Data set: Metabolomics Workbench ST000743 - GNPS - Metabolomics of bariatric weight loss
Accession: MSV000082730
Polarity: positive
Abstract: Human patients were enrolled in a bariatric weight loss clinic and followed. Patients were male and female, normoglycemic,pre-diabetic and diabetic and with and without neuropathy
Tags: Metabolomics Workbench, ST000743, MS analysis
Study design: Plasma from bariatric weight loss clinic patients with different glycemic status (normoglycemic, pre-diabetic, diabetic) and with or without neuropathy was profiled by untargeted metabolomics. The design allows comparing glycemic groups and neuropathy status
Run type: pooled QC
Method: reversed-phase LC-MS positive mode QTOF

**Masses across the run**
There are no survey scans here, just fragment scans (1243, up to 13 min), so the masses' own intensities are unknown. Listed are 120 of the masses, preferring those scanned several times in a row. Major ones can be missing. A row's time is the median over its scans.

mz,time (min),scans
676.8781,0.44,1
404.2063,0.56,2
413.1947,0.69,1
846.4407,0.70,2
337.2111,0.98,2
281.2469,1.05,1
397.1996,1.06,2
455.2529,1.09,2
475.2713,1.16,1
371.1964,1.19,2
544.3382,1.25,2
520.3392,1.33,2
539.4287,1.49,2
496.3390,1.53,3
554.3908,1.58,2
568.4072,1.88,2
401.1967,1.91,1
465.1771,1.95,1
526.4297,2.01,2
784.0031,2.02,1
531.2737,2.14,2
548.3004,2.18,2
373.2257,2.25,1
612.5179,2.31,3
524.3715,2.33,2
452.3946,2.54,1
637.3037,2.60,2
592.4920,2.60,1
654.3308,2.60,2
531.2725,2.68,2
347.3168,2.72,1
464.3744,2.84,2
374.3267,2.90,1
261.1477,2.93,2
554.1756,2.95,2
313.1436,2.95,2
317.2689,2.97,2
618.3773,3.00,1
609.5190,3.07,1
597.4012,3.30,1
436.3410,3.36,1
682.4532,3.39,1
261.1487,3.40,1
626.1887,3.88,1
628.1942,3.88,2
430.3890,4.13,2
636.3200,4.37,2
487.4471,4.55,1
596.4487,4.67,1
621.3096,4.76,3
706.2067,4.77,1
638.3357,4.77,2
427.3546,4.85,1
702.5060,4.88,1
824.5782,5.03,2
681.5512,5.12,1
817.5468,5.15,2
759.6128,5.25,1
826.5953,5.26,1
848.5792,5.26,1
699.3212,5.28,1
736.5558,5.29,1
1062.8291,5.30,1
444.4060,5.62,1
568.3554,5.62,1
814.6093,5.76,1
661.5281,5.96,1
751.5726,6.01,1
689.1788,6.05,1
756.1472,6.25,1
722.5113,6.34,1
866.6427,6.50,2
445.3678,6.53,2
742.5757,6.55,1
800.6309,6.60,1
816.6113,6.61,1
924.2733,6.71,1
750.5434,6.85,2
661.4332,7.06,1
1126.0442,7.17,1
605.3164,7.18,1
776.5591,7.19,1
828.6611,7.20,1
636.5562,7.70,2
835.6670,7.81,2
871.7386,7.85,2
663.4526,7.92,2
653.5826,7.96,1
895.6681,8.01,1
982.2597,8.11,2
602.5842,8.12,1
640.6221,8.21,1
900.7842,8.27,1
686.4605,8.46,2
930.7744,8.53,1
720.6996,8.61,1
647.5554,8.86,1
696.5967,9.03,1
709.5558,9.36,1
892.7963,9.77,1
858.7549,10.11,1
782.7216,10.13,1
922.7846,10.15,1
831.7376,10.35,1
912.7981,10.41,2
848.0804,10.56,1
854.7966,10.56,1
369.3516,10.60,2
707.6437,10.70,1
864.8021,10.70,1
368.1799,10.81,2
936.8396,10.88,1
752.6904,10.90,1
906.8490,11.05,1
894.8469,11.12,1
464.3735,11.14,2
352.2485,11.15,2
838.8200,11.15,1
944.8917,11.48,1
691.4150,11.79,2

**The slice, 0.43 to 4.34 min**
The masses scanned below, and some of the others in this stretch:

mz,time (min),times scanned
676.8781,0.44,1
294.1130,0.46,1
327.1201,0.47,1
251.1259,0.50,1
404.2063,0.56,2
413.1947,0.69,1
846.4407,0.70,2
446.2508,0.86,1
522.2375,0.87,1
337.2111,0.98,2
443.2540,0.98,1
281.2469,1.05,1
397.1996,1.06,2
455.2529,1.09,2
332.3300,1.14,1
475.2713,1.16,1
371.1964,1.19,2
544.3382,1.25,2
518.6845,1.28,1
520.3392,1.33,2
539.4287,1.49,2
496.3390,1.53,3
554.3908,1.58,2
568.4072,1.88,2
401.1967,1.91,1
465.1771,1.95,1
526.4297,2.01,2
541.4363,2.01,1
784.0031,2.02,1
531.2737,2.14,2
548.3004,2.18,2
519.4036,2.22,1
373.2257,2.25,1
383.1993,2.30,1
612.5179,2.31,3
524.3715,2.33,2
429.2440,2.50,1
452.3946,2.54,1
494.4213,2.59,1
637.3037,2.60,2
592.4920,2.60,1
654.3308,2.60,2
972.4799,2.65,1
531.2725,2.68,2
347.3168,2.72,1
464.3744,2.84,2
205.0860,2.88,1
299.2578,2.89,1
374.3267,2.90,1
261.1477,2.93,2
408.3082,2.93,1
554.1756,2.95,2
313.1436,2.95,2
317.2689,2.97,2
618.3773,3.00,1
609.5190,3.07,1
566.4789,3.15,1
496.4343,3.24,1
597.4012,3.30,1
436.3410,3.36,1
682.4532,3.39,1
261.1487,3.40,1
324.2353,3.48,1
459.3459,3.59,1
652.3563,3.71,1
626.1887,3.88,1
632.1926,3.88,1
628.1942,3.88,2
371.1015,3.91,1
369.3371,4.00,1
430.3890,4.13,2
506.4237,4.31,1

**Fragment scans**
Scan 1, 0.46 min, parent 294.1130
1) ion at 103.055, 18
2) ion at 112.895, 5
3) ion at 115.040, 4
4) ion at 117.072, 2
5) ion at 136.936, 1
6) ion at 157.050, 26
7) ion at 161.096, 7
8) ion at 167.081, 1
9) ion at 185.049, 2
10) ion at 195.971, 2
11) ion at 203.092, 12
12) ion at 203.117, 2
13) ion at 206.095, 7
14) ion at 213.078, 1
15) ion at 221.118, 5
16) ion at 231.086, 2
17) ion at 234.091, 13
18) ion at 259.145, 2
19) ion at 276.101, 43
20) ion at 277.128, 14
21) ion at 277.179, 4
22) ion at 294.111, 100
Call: Mass differences fit C2H4O2 to 234.091. Fragments with one fitting formula: 115.040 C5H7O3+.

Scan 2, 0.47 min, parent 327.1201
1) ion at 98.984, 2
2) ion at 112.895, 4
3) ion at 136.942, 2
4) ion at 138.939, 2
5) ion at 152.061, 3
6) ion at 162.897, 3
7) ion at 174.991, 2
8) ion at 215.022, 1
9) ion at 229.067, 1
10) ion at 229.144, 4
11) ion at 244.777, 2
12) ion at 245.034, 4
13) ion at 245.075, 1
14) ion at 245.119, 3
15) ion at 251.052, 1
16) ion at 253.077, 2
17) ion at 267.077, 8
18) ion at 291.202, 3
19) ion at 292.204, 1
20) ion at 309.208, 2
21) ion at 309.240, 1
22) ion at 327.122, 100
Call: Mass differences fit H3PO4 to 229.144.

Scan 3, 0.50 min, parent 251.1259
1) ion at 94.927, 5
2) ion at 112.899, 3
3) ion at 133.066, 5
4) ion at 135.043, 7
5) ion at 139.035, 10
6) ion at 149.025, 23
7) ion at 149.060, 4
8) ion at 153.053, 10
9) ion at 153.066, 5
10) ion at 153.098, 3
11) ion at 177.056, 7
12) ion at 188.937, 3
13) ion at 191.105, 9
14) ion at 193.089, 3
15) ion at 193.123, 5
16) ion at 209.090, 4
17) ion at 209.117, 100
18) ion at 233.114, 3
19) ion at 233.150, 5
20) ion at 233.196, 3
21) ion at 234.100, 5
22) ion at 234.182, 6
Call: Tentative composition C12H20NaO4+. The call may need more than this one scan. (p = 0.58)

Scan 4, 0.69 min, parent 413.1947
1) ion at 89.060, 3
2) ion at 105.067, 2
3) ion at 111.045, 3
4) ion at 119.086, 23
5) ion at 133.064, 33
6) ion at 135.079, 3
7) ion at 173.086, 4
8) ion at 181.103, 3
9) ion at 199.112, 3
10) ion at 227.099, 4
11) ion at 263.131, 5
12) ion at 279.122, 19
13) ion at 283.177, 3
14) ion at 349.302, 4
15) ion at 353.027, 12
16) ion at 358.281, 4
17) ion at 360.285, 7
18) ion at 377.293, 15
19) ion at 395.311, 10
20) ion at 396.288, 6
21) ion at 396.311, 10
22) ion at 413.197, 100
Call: Tentative composition C24H29O6+. This scan alone may not settle the call.

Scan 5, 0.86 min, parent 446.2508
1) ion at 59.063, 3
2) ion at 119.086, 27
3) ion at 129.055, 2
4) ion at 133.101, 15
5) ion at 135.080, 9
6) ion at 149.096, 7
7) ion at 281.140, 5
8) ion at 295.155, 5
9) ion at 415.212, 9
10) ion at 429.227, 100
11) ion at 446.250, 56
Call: Fragments with one fitting formula: 149.096 C10H13O+, 133.101 C10H13+, 119.086 C9H11+. Ranked ion formulas (unconfirmed): C25H36NO6+ 0.32.

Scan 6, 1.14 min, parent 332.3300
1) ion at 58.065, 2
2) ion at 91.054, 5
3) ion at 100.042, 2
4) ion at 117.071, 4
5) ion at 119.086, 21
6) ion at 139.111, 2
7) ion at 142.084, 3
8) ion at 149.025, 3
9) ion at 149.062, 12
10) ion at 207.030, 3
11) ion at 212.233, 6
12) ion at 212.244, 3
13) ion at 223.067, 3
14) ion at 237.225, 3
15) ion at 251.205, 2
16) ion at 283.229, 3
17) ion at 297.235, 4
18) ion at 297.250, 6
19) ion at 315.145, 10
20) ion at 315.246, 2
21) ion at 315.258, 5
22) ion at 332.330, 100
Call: [M]+ of C23H42N; a weak lead is dodecyl-[(4-ethylphenyl)methyl]-dimethylazanium, CCCCCCCCCCCC[N+](C)(C)Cc1ccc(CC)cc1 or something close to it.

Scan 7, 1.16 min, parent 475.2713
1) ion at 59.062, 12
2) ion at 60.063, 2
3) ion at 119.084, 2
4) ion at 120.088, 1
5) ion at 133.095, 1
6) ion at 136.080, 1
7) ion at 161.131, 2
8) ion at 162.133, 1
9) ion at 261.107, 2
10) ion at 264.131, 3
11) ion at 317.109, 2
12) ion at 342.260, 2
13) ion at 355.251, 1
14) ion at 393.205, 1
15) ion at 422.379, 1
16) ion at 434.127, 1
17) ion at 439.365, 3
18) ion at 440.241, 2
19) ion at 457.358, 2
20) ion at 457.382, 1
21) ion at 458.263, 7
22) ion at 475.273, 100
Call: Fragments with one fitting formula: 161.131 C12H17+.

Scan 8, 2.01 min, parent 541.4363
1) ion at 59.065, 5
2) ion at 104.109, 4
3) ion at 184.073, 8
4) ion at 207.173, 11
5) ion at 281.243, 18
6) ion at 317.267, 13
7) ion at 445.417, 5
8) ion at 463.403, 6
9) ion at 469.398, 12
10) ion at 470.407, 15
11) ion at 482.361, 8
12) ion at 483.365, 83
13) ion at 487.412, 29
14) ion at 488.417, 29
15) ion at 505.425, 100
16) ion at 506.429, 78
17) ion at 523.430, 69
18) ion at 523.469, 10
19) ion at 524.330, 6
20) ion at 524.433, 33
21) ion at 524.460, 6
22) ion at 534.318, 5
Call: Tentative composition C34H57N2O3+.

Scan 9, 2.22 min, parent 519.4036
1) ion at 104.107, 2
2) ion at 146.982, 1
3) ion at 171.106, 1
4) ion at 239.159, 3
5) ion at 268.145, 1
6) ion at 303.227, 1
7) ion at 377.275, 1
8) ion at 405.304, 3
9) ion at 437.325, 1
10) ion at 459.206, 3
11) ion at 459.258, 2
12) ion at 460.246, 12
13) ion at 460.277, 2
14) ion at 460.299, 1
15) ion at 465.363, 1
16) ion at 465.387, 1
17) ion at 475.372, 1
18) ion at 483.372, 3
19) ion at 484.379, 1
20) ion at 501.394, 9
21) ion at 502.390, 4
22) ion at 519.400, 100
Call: Mass differences fit H2O to 501.394. Fragments with one fitting formula: 104.107 C5H14NO+.

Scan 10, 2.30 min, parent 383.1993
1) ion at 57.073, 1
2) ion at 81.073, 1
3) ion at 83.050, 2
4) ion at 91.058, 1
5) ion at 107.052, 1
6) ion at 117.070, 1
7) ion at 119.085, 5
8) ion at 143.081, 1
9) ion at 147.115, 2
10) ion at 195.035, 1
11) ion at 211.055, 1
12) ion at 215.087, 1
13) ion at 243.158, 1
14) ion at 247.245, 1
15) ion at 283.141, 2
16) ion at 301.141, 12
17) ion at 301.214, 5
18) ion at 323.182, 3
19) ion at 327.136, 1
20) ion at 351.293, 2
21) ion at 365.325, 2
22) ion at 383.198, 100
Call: Fragments with one fitting formula: 143.081 C6H11N2O2+, 119.085 C9H11+, 117.070 C9H9+.

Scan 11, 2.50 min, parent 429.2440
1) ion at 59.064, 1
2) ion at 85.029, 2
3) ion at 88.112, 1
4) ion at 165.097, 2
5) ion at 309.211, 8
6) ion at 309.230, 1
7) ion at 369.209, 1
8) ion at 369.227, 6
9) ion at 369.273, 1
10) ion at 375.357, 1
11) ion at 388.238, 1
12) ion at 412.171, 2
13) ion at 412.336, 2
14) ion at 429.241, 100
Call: Fragments with one fitting formula: 88.112 C5H14N+, 85.029 C4H5O2+.

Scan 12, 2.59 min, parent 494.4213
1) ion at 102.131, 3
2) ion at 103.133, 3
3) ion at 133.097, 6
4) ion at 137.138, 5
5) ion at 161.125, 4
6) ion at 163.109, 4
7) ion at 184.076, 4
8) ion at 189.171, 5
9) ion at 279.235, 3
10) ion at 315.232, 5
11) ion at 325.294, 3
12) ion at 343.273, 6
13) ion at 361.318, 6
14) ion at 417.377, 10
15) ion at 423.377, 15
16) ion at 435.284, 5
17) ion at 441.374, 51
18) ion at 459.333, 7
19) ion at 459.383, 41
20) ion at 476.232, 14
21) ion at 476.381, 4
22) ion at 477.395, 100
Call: Mass differences fit NH3 to 477.395, H2O + NH3 to 459.383. Ranked ion formulas (unconfirmed): C30H56NO4+ 0.79.

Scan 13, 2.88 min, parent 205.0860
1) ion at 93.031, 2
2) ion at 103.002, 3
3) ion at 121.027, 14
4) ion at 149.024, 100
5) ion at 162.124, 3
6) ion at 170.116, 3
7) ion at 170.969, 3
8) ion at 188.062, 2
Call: Mass differences fit C4H8 to 149.024. [M+H-H2O]+ of C12H14O4; probably Monobutyl phthalate, CCCCOC(=O)c1ccccc1C(=O)O or a near isomer. (p = 0.80). Class: Benzene and substituted derivatives.
Ranked candidates for C12H14O4 [M+H-H2O]+:
Monobutyl phthalate, CCCCOC(=O)c1ccccc1C(=O)O, p=0.38
other, p=0.62

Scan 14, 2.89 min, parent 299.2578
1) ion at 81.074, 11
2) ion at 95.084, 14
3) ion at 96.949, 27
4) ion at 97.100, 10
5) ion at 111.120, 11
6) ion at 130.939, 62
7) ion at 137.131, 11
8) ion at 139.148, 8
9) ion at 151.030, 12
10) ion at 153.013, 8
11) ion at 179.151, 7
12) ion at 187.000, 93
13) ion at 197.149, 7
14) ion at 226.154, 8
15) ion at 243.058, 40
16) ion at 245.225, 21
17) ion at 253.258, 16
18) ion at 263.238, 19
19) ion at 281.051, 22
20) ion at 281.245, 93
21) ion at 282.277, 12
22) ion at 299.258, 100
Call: Mass differences fit 3 H2O to 245.225. The ion is C18H35O3+. This scan alone may not settle the call.

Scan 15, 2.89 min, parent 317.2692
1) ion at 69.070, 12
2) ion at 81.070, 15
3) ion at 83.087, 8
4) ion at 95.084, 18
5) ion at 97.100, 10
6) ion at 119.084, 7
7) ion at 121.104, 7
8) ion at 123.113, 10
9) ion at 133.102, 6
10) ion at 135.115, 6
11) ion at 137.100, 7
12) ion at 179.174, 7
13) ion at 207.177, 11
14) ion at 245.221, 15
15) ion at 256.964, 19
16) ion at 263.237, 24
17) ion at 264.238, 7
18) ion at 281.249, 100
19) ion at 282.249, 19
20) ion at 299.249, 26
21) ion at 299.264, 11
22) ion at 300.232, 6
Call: Mass differences fit 3 H2O to 263.237. The ion is C18H37O4+. This scan alone may not settle the call.

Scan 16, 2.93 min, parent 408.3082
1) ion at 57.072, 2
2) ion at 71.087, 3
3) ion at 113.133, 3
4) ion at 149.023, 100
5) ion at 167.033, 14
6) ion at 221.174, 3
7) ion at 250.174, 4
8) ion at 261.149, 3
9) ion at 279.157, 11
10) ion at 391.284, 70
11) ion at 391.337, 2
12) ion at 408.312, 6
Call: Assigned ions: 391.284 C24H39O4+, 149.023 C8H5O3+. Ion C24H42NO4+, likely [M+NH4]+ of C24H38O4; structure open. (p = 0.87) Class: Benzene and substituted derivatives.

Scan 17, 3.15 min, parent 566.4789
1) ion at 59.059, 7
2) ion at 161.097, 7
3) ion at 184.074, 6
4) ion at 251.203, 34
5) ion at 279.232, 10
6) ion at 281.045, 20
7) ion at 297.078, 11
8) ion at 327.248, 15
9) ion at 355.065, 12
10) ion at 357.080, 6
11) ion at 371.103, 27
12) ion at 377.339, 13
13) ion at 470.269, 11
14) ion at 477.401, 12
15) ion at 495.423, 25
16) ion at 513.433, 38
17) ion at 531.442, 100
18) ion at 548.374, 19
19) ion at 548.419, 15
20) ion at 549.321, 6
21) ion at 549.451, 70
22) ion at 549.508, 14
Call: Mass differences fit NH3 to 549.451, H2O + NH3 to 531.442. Tentative composition C34H64NO5+.

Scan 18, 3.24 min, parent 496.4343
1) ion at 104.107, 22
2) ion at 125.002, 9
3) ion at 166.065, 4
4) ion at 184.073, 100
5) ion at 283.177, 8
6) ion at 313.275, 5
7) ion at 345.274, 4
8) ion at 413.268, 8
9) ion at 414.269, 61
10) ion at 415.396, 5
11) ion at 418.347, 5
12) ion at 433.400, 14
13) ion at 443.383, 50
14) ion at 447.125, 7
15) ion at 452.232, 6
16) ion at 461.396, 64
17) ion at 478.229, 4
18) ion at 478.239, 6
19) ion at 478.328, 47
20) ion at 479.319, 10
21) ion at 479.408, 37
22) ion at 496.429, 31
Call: Mass differences fit NH3 to 479.408, H2O + NH3 to 461.396. Fragments with one fitting formula: 104.107 C5H14NO+. Commonly read as 104.107 (choline), though other structures fit.

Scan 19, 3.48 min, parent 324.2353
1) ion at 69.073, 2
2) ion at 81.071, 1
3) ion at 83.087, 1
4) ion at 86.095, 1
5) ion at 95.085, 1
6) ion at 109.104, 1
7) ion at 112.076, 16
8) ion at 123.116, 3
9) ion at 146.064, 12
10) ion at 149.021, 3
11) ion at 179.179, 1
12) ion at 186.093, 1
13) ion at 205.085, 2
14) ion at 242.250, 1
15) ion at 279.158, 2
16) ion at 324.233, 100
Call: Fragments with one fitting formula: 123.116 C9H15+. Ranked ion formulas (unconfirmed): C19H34NOS+ 0.82. Top candidate: [M+H]+ of C19H33NOS.

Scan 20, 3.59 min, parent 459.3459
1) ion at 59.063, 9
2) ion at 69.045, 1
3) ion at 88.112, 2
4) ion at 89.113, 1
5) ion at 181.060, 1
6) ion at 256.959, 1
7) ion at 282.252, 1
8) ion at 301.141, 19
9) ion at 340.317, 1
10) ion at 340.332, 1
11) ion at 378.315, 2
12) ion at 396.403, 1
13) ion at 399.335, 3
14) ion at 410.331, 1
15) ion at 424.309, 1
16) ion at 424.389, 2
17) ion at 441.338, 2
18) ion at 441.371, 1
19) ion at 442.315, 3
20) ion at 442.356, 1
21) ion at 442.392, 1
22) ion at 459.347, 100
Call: Fragments with one fitting formula: 88.112 C5H14N+, 69.045 C3H5N2+.

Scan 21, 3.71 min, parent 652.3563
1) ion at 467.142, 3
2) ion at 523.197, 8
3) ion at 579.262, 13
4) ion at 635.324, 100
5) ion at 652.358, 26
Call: Tentative composition C34H56NO7P2+. (p = 0.57)

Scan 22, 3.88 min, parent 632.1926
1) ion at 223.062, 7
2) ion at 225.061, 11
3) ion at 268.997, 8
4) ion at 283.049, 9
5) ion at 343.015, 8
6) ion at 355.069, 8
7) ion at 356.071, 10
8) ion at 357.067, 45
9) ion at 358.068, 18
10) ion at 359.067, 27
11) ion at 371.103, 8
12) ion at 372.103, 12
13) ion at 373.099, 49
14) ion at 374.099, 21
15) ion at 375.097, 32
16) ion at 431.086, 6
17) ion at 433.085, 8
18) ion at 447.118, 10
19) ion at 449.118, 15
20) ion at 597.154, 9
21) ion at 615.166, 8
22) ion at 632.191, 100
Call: Mass differences fit NH3 to 615.166, H2O + NH3 to 597.154.

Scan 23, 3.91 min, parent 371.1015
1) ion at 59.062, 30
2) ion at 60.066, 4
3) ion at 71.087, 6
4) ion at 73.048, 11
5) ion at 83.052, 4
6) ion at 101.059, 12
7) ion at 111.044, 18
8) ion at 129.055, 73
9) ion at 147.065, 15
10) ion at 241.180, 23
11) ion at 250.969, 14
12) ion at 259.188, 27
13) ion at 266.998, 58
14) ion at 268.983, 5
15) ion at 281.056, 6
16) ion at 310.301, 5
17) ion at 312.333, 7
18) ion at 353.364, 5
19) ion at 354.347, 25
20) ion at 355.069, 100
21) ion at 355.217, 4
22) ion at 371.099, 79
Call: Reads as siloxane background ion. (p = 0.95)

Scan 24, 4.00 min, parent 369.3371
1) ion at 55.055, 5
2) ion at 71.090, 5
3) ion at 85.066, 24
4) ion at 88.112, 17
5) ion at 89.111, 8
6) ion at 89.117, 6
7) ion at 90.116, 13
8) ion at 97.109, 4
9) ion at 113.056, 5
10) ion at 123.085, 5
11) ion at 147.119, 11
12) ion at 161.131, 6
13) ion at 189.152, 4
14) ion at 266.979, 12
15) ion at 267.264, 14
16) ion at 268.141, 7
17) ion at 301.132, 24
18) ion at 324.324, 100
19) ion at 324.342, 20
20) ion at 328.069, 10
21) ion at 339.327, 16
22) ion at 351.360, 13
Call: Mass differences fit CH2O to 339.327. Fragments with one fitting formula: 88.112 C5H14N+.

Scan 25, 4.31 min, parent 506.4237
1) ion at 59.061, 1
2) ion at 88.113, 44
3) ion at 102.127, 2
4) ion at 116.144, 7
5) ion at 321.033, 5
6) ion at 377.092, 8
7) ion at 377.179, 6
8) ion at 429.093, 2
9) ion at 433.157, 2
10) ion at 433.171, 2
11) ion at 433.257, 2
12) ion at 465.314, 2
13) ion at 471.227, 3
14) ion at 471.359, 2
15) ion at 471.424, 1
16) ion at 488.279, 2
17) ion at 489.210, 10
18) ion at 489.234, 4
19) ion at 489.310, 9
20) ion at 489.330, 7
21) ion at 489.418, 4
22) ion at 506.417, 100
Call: Fragments with one fitting formula: 116.144 C7H18N+, 88.113 C5H14N+.

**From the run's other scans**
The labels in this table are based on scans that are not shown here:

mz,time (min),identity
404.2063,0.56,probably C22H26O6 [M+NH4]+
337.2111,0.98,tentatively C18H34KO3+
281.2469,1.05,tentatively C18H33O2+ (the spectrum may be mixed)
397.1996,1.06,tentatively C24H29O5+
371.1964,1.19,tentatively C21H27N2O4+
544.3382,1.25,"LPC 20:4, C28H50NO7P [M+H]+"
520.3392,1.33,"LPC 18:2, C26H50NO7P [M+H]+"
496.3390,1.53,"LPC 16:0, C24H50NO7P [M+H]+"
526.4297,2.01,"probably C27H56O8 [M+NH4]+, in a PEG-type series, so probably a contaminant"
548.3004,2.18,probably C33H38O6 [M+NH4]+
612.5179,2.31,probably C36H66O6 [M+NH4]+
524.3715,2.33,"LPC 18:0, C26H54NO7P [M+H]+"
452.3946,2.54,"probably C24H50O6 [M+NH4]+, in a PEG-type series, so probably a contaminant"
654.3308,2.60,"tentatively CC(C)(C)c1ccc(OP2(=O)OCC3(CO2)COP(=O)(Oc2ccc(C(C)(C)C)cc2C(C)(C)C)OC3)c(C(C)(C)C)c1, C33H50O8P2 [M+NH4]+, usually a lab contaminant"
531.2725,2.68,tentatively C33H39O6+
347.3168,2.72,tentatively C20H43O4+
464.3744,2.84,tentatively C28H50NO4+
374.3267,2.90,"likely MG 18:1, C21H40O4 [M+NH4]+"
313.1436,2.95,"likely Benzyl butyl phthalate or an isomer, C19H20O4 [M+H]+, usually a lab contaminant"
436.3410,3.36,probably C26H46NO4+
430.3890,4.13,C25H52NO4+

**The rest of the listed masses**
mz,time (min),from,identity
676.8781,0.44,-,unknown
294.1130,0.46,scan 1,unknown
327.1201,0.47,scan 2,unknown
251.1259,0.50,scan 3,tentatively C12H20NaO4+
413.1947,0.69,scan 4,tentatively C24H29O6+
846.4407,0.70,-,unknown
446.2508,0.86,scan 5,unknown
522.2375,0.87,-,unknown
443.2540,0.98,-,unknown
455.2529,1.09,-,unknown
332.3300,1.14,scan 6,"tentatively dodecyl-[(4-ethylphenyl)methyl]-dimethylazanium or an isomer, C23H42N [M]+, usually a lab contaminant"
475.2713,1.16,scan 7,unknown
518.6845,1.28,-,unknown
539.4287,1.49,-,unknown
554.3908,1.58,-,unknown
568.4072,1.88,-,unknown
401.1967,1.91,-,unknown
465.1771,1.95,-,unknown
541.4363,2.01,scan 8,tentatively C34H57N2O3+
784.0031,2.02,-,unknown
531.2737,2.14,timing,probably [M+H]+ of the molecule that gives 548.3004 (C33H38O6)
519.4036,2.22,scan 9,unknown
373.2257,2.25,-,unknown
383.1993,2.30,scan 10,unknown
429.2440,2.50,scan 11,unknown
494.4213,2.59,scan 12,unknown
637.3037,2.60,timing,"probably [M+H]+ of the molecule that gives 654.3308 (C33H50O8P2), usually a lab contaminant"
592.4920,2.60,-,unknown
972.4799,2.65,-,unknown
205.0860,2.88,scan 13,"likely Monobutyl phthalate or an isomer, C12H14O4 [M+H-H2O]+, usually a lab contaminant"
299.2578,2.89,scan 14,probably C18H35O3+
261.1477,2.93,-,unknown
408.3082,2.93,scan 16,probably C24H38O4 [M+NH4]+
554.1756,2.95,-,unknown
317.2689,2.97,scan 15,probably C18H37O4+
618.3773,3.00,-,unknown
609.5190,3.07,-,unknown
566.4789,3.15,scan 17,tentatively C34H64NO5+
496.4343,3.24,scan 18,unknown
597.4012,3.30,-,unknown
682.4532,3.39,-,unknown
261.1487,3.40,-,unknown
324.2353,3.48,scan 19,unknown
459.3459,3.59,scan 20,unknown
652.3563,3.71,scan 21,tentatively C34H56NO7P2+
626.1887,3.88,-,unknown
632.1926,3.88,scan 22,unknown
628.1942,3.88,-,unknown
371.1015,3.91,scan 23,probably a siloxane background ion
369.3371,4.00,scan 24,unknown
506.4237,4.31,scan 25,unknown

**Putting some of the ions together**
- At 2.18 min, 2 masses probably come from one molecule, C33H38O6: 548.3004 [M+NH4]+ and 531.2737 [M+H]+.
- At 2.60 min, 2 masses probably come from one molecule, tentatively CC(C)(C)c1ccc(OP2(=O)OCC3(CO2)COP(=O)(Oc2ccc(C(C)(C)C)cc2C(C)(C)C)OC3)c(C(C)(C)C)c1 (C33H50O8P2), usually a lab contaminant: 654.3308 [M+NH4]+ and 637.3037 [M+H]+.